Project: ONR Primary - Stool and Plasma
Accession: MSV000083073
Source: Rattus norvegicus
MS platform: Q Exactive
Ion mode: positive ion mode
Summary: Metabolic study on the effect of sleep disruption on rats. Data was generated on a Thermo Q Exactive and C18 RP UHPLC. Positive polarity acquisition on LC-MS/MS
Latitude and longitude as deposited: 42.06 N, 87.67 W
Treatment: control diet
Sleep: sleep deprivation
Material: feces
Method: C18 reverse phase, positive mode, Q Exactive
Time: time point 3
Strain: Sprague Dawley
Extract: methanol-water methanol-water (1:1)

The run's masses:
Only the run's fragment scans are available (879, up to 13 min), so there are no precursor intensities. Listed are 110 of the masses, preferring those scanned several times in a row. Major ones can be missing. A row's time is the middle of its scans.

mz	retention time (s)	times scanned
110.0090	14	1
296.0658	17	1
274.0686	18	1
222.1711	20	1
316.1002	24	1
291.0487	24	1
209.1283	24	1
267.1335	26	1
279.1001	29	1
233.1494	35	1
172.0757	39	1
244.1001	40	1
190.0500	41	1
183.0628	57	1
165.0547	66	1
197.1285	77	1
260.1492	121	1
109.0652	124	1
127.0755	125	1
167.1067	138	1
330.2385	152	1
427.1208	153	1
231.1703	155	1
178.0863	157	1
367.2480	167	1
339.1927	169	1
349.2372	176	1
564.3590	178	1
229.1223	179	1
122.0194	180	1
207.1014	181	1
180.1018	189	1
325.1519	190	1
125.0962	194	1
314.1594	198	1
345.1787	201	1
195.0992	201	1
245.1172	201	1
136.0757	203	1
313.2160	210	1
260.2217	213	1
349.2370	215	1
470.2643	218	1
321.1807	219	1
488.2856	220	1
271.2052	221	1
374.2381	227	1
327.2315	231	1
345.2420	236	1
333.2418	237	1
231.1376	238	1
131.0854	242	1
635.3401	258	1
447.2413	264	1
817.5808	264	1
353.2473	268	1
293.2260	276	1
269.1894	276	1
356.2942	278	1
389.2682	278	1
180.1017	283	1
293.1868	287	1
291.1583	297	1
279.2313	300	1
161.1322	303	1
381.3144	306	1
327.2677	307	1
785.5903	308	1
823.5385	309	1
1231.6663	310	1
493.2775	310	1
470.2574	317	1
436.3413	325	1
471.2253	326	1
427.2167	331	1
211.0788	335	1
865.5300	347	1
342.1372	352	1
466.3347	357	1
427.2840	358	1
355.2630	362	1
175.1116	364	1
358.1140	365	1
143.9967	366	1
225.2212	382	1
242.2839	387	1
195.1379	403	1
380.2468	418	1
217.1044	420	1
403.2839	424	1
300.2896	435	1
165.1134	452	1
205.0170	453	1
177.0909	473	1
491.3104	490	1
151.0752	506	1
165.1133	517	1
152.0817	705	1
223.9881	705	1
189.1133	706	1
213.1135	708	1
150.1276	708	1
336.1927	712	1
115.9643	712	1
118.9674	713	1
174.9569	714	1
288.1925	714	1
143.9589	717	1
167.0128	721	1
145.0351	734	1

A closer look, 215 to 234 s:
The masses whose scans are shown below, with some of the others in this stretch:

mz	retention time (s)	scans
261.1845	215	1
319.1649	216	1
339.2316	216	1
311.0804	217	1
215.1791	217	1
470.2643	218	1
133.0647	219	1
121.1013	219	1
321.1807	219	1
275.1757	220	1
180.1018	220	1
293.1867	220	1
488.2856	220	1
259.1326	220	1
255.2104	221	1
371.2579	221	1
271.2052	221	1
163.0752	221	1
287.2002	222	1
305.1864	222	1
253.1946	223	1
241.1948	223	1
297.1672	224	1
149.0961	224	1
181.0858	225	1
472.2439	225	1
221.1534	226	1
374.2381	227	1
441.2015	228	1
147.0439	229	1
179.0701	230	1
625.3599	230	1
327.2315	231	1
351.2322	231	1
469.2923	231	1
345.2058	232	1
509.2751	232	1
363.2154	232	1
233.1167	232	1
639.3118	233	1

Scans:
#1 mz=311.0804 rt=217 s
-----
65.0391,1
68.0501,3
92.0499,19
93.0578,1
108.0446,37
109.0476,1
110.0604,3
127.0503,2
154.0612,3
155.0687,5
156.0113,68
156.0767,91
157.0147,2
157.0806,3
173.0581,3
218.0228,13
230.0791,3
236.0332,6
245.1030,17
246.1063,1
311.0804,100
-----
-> C12H14N4O4S, seen as [M+H]+. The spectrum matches Sulfadimethoxine, COc1cc(NS(=O)(=O)c2ccc(N)cc2)nc(OC)n1 (MSI level 2). Alternative with the same formula: Sulfadoxine (COc1ncnc(NS(=O)(=O)c2ccc(N)cc2)c1OC). Belongs to Benzenoids / Benzene and substituted derivatives.
Peak formulas, by exact mass: 65.0391 C5H5+; 92.0499 C6H6N+; 108.0446 C6H6NO+; 110.0604 C6H8NO+; 127.0503 C5H7N2O2+ (C7H8N2O2S lost); 154.0612 C6H8N3O2+ (C6H7NO2S lost); 156.0113 C6H6NO2S+ (C6H9N3O2 lost); 156.0767 C6H10N3O2+ (C6H5NO2S lost); 218.0228 C6H8N3O4S+ (C6H7N lost); 245.1030 C12H13N4O2+ (H2O2S lost); 311.0804 C12H15N4O4S+ (precursor)

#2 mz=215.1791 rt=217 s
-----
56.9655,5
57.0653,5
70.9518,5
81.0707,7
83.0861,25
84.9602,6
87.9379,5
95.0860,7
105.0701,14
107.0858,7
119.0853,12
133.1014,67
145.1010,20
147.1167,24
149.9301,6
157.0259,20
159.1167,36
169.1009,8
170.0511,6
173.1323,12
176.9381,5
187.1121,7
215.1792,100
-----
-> The ion is C16H23+.
Peak formulas, by exact mass: 81.0707 C6H9+ (C10H14 lost); 83.0861 C6H11+ (C10H12 lost); 95.0860 C7H11+ (C9H12 lost); 105.0701 C8H9+ (C8H14 lost); 107.0858 C8H11+ (C8H12 lost); 119.0853 C9H11+ (C7H12 lost); 133.1014 C10H13+ (C6H10 lost); 145.1010 C11H13+ (C5H10 lost); 147.1167 C11H15+ (C5H8 lost); 159.1167 C12H15+ (C4H8 lost); 173.1323 C13H17+ (C3H6 lost); 215.1792 C16H23+ (precursor)

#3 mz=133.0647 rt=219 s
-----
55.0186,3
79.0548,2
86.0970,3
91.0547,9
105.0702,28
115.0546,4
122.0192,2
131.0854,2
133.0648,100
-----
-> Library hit: cinnamaldehyde; C9H8O; [M+H]+; O=CC=Cc1ccccc1. Compound class: Phenylpropanoids and polyketides > Cinnamaldehydes.
Peak formulas, by exact mass: 55.0186 C3H3O+ (C6H6 lost); 79.0548 C6H7+ from *c1ccccc1; 91.0547 C7H7+ benzyl/tropylium; 105.0702 C8H9+ (CO lost); 115.0546 C9H7+ (H2O lost); 133.0648 C9H9O+ (precursor)

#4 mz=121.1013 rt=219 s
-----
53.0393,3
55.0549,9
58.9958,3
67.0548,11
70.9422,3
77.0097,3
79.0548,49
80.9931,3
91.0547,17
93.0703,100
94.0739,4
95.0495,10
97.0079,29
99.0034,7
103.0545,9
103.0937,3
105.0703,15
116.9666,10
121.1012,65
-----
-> The ion is C9H13+. May be an in-source fragment.
Peak formulas, by exact mass: 55.0549 C4H7+ (C5H6 lost); 67.0548 C5H7+ (C4H6 lost); 79.0548 C6H7+ (C3H6 lost); 91.0547 C7H7+ (C2H6 lost); 93.0703 C7H9+ (C2H4 lost); 105.0703 C8H9+ (CH4 lost); 121.1012 C9H13+ (precursor)

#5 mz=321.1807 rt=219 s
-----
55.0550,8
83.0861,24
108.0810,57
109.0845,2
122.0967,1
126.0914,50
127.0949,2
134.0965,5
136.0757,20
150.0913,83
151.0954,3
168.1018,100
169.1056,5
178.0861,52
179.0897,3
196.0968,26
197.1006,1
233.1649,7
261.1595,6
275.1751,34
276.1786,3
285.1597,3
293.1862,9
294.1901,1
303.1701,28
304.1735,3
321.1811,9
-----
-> Ion C17H25N2O4+, likely [M+H]+ of C17H24N2O4; structure open.
Peak formulas, by exact mass: 55.0550 C4H7+; 83.0861 C6H11+; 108.0810 C7H10N+; 126.0914 C7H12NO+ (C10H13NO3 lost); 134.0965 C9H12N+ (C8H13NO4 lost); 136.0757 C8H10NO+ (C9H15NO3 lost); 150.0913 C9H12NO+ (C8H13NO3 lost); 168.1018 C9H14NO2+ (C8H11NO2 lost); 178.0861 C10H12NO2+ (C7H13NO2 lost); 196.0968 C10H14NO3+ (C7H11NO lost); 233.1649 C14H21N2O+ (C3H4O3 lost); 261.1595 C15H21N2O2+ (C2H4O2 lost); 275.1751 C16H23N2O2+ (CH2O2 lost); 293.1862 C16H25N2O3+ (CO lost); 303.1701 C17H23N2O3+ (H2O lost); 321.1811 C17H25N2O4+ (precursor)

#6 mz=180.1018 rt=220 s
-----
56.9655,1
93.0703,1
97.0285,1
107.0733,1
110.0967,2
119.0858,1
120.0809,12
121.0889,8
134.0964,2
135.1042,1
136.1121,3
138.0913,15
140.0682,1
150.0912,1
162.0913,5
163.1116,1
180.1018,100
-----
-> The ion is C10H14NO2+.
Peak formulas, by exact mass: 93.0703 C7H9+ (C3H5NO2 lost); 110.0967 C7H12N+ (C3H2O2 lost); 119.0858 C9H11+ (CH3NO2 lost); 120.0809 C8H10N+ (C2H4O2 lost); 121.0889 C8H11N+•; 134.0964 C9H12N+ (CH2O2 lost); 136.1121 C9H14N+ (CO2 lost); 138.0913 C8H12NO+ (C2H2O lost); 150.0912 C9H12NO+ (CH2O lost); 162.0913 C10H12NO+ (H2O lost); 180.1018 C10H14NO2+ (precursor)

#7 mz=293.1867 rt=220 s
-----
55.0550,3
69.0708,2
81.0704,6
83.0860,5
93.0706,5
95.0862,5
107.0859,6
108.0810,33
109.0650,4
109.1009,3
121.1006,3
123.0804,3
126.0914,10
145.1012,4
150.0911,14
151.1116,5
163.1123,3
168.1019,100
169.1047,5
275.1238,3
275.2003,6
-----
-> The ion is C16H25N2O3+.
Peak formulas, by exact mass: 81.0704 C6H9+; 83.0860 C6H11+; 93.0706 C7H9+; 95.0862 C7H11+ (C9H14N2O3 lost); 107.0859 C8H11+ (C8H14N2O3 lost); 108.0810 C7H10N+ (C9H15NO3 lost); 109.0650 C7H9O+ (C9H16N2O2 lost); 126.0914 C7H12NO+ (C9H13NO2 lost); 150.0911 C9H12NO+ (C7H13NO2 lost); 151.1116 C10H15O+ (C6H10N2O2 lost); 168.1019 C9H14NO2+ (C7H11NO lost)

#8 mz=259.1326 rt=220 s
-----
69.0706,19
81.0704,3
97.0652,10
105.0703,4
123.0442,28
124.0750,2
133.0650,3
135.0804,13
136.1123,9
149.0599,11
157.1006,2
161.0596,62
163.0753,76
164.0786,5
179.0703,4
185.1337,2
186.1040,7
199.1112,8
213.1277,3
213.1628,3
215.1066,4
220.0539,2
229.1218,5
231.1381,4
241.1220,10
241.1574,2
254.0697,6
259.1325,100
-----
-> The ion is C16H19O3+.
Peak formulas, by exact mass: 69.0706 C5H9+ (C11H10O3 lost); 81.0704 C6H9+ (C10H10O3 lost); 97.0652 C6H9O+ (C10H10O2 lost); 105.0703 C8H9+ (C8H10O3 lost); 123.0442 C7H7O2+ (C9H12O lost); 133.0650 C9H9O+ (C7H10O2 lost); 135.0804 C9H11O+ (C7H8O2 lost); 149.0599 C9H9O2+ (C7H10O lost); 161.0596 C10H9O2+ (C6H10O lost); 163.0753 C10H11O2+ (C6H8O lost); 179.0703 C10H11O3+ (C6H8 lost); 199.1112 C14H15O+ (C2H4O2 lost); 215.1066 C14H15O2+ (C2H4O lost); 229.1218 C15H17O2+ (CH2O lost); 231.1381 C15H19O2+ (CO lost); 241.1220 C16H17O2+ (H2O lost); 259.1325 C16H19O3+ (precursor)

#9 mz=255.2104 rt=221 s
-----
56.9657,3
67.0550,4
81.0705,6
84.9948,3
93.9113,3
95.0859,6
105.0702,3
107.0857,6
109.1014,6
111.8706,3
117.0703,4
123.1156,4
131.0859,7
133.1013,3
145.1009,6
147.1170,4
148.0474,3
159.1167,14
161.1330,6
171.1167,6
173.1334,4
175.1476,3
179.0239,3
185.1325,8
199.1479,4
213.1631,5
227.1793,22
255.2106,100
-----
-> The ion is C19H27+.
Peak formulas, by exact mass: 67.0550 C5H7+ (C14H20 lost); 81.0705 C6H9+ (C13H18 lost); 95.0859 C7H11+ (C12H16 lost); 105.0702 C8H9+ (C11H18 lost); 107.0857 C8H11+ (C11H16 lost); 109.1014 C8H13+ (C11H14 lost); 117.0703 C9H9+ (C10H18 lost); 131.0859 C10H11+ (C9H16 lost); 133.1013 C10H13+ (C9H14 lost); 145.1009 C11H13+ (C8H14 lost); 147.1170 C11H15+ (C8H12 lost); 159.1167 C12H15+ (C7H12 lost); 161.1330 C12H17+ (C7H10 lost); 171.1167 C13H15+ (C6H12 lost); 173.1334 C13H17+ (C6H10 lost); 175.1476 C13H19+ (C6H8 lost); 185.1325 C14H17+ (C5H10 lost); 199.1479 C15H19+ (C4H8 lost); 213.1631 C16H21+ (C3H6 lost); 227.1793 C17H23+ (C2H4 lost); 255.2106 C19H27+ (precursor)

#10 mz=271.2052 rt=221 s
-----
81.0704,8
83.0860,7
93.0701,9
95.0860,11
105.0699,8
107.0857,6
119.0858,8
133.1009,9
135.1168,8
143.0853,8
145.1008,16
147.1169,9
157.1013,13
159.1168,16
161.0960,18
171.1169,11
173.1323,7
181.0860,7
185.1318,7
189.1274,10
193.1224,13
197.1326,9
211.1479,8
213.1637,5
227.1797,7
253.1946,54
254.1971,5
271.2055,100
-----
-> The ion is C19H27O+. Class: Steroids and steroid derivatives.
Peak formulas, by exact mass: 81.0704 C6H9+ (C13H18O lost); 83.0860 C6H11+ (C13H16O lost); 93.0701 C7H9+ (C12H18O lost); 95.0860 C7H11+ (C12H16O lost); 105.0699 C8H9+ (C11H18O lost); 107.0857 C8H11+ (C11H16O lost); 119.0858 C9H11+ (C10H16O lost); 133.1009 C10H13+ (C9H14O lost); 135.1168 C10H15+ (C9H12O lost); 143.0853 C11H11+ (C8H16O lost); 145.1008 C11H13+ (C8H14O lost); 147.1169 C11H15+ (C8H12O lost); 157.1013 C12H13+ (C7H14O lost); 159.1168 C12H15+ (C7H12O lost); 161.0960 C11H13O+ (C8H14 lost); 171.1169 C13H15+ (C6H12O lost); 173.1323 C13H17+ (C6H10O lost); 185.1318 C14H17+ (C5H10O lost); 189.1274 C13H17O+ (C6H10 lost); 197.1326 C15H17+ (C4H10O lost); 211.1479 C16H19+ (C3H8O lost); 213.1637 C16H21+ (C3H6O lost); 227.1797 C17H23+ (C2H4O lost); 253.1946 C19H25+ (H2O lost); 271.2055 C19H27O+ (precursor)

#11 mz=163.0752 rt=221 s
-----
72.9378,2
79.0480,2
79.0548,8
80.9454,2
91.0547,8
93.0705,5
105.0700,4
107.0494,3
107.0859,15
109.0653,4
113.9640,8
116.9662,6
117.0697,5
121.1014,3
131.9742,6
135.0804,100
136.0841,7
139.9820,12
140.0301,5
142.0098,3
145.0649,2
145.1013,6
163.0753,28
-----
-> The ion is C10H11O2+.
Peak formulas, by exact mass: 79.0548 C6H7+ (C4H4O2 lost); 91.0547 C7H7+ (C3H4O2 lost); 93.0705 C7H9+ (C3H2O2 lost); 105.0700 C8H9+ (C2H2O2 lost); 107.0859 C8H11+ (C2O2 lost); 117.0697 C9H9+ (CH2O2 lost); 135.0804 C9H11O+ (CO lost); 163.0753 C10H11O2+ (precursor)

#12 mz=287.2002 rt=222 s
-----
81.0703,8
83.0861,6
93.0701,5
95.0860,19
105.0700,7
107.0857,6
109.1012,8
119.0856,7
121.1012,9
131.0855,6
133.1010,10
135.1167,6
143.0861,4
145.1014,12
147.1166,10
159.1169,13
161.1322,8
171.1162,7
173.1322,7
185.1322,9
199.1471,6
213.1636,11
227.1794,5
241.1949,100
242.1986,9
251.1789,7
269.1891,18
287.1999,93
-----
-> The ion is C19H27O2+.
Peak formulas, by exact mass: 81.0703 C6H9+; 83.0861 C6H11+; 93.0701 C7H9+ (C12H18O2 lost); 95.0860 C7H11+ (C12H16O2 lost); 105.0700 C8H9+ (C11H18O2 lost); 107.0857 C8H11+ (C11H16O2 lost); 109.1012 C8H13+ (C11H14O2 lost); 119.0856 C9H11+ (C10H16O2 lost); 121.1012 C9H13+ (C10H14O2 lost); 131.0855 C10H11+ (C9H16O2 lost); 133.1010 C10H13+ (C9H14O2 lost); 135.1167 C10H15+ (C9H12O2 lost); 143.0861 C11H11+ (C8H16O2 lost); 145.1014 C11H13+ (C8H14O2 lost); 147.1166 C11H15+ (C8H12O2 lost); 159.1169 C12H15+ (C7H12O2 lost); 161.1322 C12H17+ (C7H10O2 lost); 171.1162 C13H15+ (C6H12O2 lost); 173.1322 C13H17+ (C6H10O2 lost); 185.1322 C14H17+ (C5H10O2 lost); 213.1636 C16H21+ (C3H6O2 lost); 227.1794 C17H23+ (C2H4O2 lost); 241.1949 C18H25+ (CH2O2 lost); 251.1789 C19H23+ (2 H2O lost); 287.1999 C19H27O2+ (precursor)

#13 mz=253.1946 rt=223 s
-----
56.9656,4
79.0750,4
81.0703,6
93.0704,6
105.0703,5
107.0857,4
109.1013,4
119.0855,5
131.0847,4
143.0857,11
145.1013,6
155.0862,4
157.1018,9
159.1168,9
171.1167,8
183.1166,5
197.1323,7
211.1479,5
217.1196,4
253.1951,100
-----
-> The ion is C19H25+.
Peak formulas, by exact mass: 81.0703 C6H9+ (C13H16 lost); 93.0704 C7H9+ (C12H16 lost); 105.0703 C8H9+ (C11H16 lost); 107.0857 C8H11+ (C11H14 lost); 109.1013 C8H13+ (C11H12 lost); 119.0855 C9H11+ (C10H14 lost); 131.0847 C10H11+ (C9H14 lost); 143.0857 C11H11+ (C8H14 lost); 145.1013 C11H13+ (C8H12 lost); 155.0862 C12H11+ (C7H14 lost); 157.1018 C12H13+ (C7H12 lost); 159.1168 C12H15+ (C7H10 lost); 171.1167 C13H15+ (C6H10 lost); 183.1166 C14H15+ (C5H10 lost); 197.1323 C15H17+ (C4H8 lost); 211.1479 C16H19+ (C3H6 lost); 253.1951 C19H25+ (precursor)

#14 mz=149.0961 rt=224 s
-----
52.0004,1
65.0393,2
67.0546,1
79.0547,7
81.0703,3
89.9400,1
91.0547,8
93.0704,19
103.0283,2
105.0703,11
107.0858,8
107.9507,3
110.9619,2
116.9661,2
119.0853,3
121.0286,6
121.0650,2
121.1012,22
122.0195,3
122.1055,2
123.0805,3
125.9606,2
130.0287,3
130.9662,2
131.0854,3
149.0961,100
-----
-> The ion is C10H13O+.
Peak formulas, by exact mass: 65.0393 C5H5+ (C5H8O lost); 67.0546 C5H7+ (C5H6O lost); 79.0547 C6H7+ (C4H6O lost); 81.0703 C6H9+ (C4H4O lost); 91.0547 C7H7+ (C3H6O lost); 93.0704 C7H9+ (C3H4O lost); 105.0703 C8H9+ (C2H4O lost); 107.0858 C8H11+ (C2H2O lost); 119.0853 C9H11+ (CH2O lost); 121.0650 C8H9O+ (C2H4 lost); 121.1012 C9H13+ (CO lost); 123.0805 C8H11O+ (C2H2 lost); 131.0854 C10H11+ (H2O lost); 149.0961 C10H13O+ (precursor)

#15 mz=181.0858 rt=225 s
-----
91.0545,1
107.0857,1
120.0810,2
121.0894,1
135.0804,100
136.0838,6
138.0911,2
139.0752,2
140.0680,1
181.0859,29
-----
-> The ion is C10H13O3+.
Peak formulas, by exact mass: 135.0804 C9H11O+ (CH2O2 lost); 181.0859 C10H13O3+ (precursor)

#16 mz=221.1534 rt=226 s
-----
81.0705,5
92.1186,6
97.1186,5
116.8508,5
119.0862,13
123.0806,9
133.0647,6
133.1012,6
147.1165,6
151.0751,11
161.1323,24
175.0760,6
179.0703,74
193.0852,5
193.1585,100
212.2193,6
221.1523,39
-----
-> The ion is C14H21O2+.
Ranked candidates: C=C(C)CCC1=C(C=C(C)C)C(=O)C1OC as [M+H]+: 0.10; [(2E,6Z,10E)-cyclododeca-2,6,10-trien-1-yl] acetate, CC(=O)OC1C=CCCC=CCCC=CC1 as [M+H]+: 0.09; COC=C1CCC2(C)CC(=O)C12C=C(C)C as [M+H]+: 0.08; 1,3,4,5,7,8-hexamethyltricyclo[5.1.0.03,5]octane-2,6-dione, CC1C2(C)C(=O)C3(C)C(C)C3(C)C(=O)C12C as [M+H]+: 0.06; 5,7a-Dihydroxy-13-normarasm-8-one, CC1(C)CC2C(=O)C(O)C3(CO)CC3(C)C2C1 as [M+H-H2O]+: 0.04; other: 0.63
Peak formulas, by exact mass: 81.0705 C6H9+ (C8H12O2 lost); 119.0862 C9H11+ (C5H10O2 lost); 123.0806 C8H11O+ (C6H10O lost); 133.0647 C9H9O+ (C5H12O lost); 133.1012 C10H13+ (C4H8O2 lost); 147.1165 C11H15+ (C3H6O2 lost); 151.0751 C9H11O2+ (C5H10 lost); 161.1323 C12H17+ (C2H4O2 lost); 193.1585 C13H21O+ (CO lost); 221.1523 C14H21O2+ (precursor)

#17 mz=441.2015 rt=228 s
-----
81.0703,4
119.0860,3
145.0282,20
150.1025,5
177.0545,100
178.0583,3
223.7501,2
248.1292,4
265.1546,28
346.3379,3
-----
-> [M+H]+ of C24H28N2O6. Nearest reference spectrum Diferuloyl putrescine, COc1cc(C=CC(=O)NCCCCNC(=O)C=Cc2ccc(O)c(OC)c2)ccc1O; the fit is partial, so an isomer is as likely. Class: Phenols.
Peak formulas, by exact mass: 145.0282 C9H5O2+; 177.0545 C10H9O3+; 248.1292 C14H18NO3+ (C10H11NO3 lost); 265.1546 C14H21N2O3+ (C10H8O3 lost)

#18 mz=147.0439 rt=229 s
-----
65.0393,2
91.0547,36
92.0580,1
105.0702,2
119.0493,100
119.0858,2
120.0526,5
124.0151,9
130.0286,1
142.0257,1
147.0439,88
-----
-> The ion is C9H7O2+. May be an in-source fragment.
Peak formulas, by exact mass: 91.0547 C7H7+ (C2O2 lost); 119.0493 C8H7O+ (CO lost); 147.0439 C9H7O2+ (precursor)

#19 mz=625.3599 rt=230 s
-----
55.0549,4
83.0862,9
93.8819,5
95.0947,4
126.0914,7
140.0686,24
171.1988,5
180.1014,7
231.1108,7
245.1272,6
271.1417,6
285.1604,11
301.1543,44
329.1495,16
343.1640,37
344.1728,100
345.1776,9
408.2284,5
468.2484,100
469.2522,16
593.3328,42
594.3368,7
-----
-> Ion C34H49N4O7+, likely [M+H]+ of C34H48N4O7; structure open. Class: Tetrapyrroles and derivatives.
Peak formulas, by exact mass: 55.0549 C4H7+; 83.0862 C6H11+; 126.0914 C7H12NO+; 140.0686 C5H8N4O+•; 180.1014 C10H14NO2+; 285.1604 C17H21N2O2+; 301.1543 C17H21N2O3+; 329.1495 C18H21N2O4+; 343.1640 C16H25NO7+•; 344.1728 C19H24N2O4+•; 408.2284 C24H30N3O3+; 468.2484 C26H34N3O5+ (C8H15NO2 lost); 593.3328 C33H45N4O6+ (CH4O lost)

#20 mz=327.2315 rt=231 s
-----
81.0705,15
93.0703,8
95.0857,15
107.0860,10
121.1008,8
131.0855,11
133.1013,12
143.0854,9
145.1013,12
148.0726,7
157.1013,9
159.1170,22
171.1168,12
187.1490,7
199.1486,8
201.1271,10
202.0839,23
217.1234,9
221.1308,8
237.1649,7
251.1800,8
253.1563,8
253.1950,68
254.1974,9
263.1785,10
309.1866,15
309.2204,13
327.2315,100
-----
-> The ion is C22H31O2+.
Peak formulas, by exact mass: 81.0705 C6H9+; 93.0703 C7H9+; 95.0857 C7H11+; 107.0860 C8H11+; 121.1008 C9H13+; 131.0855 C10H11+ (C12H20O2 lost); 133.1013 C10H13+ (C12H18O2 lost); 143.0854 C11H11+ (C11H20O2 lost); 145.1013 C11H13+ (C11H18O2 lost); 157.1013 C12H13+ (C10H18O2 lost); 159.1170 C12H15+ (C10H16O2 lost); 171.1168 C13H15+ (C9H16O2 lost); 187.1490 C14H19+ (C8H12O2 lost); 199.1486 C15H19+ (C7H12O2 lost); 201.1271 C14H17O+ (C8H14O lost); 217.1234 C14H17O2+ (C8H14 lost); 237.1649 C18H21+ (C4H10O2 lost); 251.1800 C19H23+ (C3H8O2 lost); 253.1950 C19H25+ (C3H6O2 lost); 309.2204 C22H29O+ (H2O lost); 327.2315 C22H31O2+ (precursor)

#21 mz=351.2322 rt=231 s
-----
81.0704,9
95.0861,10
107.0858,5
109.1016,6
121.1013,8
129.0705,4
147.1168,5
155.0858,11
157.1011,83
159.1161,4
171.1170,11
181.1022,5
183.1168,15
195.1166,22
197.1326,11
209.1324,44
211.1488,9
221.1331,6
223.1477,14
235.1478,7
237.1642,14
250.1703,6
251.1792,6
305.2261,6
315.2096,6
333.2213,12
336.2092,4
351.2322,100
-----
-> The ion is C24H31O2+.
Peak formulas, by exact mass: 81.0704 C6H9+; 95.0861 C7H11+; 107.0858 C8H11+; 109.1016 C8H13+; 121.1013 C9H13+; 129.0705 C10H9+; 147.1168 C11H15+; 155.0858 C12H11+ (C12H20O2 lost); 157.1011 C12H13+ (C12H18O2 lost); 159.1161 C12H15+ (C12H16O2 lost); 171.1170 C13H15+ (C11H16O2 lost); 181.1022 C14H13+ (C10H18O2 lost); 183.1168 C14H15+ (C10H16O2 lost); 195.1166 C15H15+ (C9H16O2 lost); 197.1326 C15H17+ (C9H14O2 lost); 209.1324 C16H17+ (C8H14O2 lost); 211.1488 C16H19+ (C8H12O2 lost); 221.1331 C17H17+ (C7H14O2 lost); 223.1477 C17H19+ (C7H12O2 lost); 235.1478 C18H19+ (C6H12O2 lost); 237.1642 C18H21+ (C6H10O2 lost); 251.1792 C19H23+ (C5H8O2 lost); 305.2261 C23H29+ (CH2O2 lost); 333.2213 C24H29O+ (H2O lost); 351.2322 C24H31O2+ (precursor)

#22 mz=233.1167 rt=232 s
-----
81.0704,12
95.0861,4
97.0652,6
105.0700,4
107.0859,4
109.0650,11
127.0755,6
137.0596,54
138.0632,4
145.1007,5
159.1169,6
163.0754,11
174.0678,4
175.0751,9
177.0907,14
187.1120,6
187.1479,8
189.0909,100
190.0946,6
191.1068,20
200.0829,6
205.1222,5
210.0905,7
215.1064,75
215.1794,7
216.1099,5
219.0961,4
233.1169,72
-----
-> The ion is C14H17O3+.
Peak formulas, by exact mass: 81.0704 C6H9+ (C8H8O3 lost); 95.0861 C7H11+ (C7H6O3 lost); 97.0652 C6H9O+ (C8H8O2 lost); 109.0650 C7H9O+ (C7H8O2 lost); 127.0755 C7H11O2+ (C7H6O lost); 137.0596 C8H9O2+ (C6H8O lost); 145.1007 C11H13+ (C3H4O3 lost); 159.1169 C12H15+ (C2H2O3 lost); 163.0754 C10H11O2+ (C4H6O lost); 175.0751 C11H11O2+ (C3H6O lost); 177.0907 C11H13O2+ (C3H4O lost); 187.1120 C13H15O+ (CH2O2 lost); 189.0909 C12H13O2+ (C2H4O lost); 191.1068 C12H15O2+ (C2H2O lost); 205.1222 C13H17O2+ (CO lost); 215.1064 C14H15O2+ (H2O lost); 233.1169 C14H17O3+ (precursor)

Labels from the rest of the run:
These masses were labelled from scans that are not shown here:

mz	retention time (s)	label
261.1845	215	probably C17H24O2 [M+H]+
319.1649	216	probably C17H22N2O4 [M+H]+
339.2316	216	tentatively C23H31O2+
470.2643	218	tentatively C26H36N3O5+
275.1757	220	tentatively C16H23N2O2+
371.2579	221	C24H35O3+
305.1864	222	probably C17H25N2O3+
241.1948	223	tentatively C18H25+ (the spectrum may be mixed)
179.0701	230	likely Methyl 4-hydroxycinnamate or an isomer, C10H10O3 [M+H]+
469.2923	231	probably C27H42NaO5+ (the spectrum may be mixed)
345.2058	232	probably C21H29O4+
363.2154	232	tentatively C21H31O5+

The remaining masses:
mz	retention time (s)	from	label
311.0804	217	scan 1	putatively Sulfadimethoxine or an isomer, C12H14N4O4S [M+H]+, often an added standard
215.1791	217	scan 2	C16H23+
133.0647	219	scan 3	putatively cinnamaldehyde, C9H8O [M+H]+
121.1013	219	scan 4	C9H13+
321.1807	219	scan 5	probably C17H24N2O4 [M+H]+
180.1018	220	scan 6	C10H14NO2+
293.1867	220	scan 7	C16H25N2O3+
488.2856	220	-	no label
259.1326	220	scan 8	C16H19O3+
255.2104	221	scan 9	C19H27+
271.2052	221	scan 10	C19H27O+
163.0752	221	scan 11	C10H11O2+
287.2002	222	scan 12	C19H27O2+
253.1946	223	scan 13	C19H25+
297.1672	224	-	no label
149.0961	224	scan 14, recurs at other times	C10H13O+ (perhaps background, or a peak's tail)
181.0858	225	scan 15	C10H13O3+
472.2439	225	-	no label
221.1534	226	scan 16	C14H21O2+
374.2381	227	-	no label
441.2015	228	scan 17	tentatively Diferuloyl putrescine or an isomer, C24H28N2O6 [M+H]+
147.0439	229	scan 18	C9H7O2+
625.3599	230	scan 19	probably C34H48N4O7 [M+H]+
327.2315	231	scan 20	C22H31O2+
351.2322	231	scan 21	C24H31O2+
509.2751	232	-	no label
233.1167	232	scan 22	C14H17O3+
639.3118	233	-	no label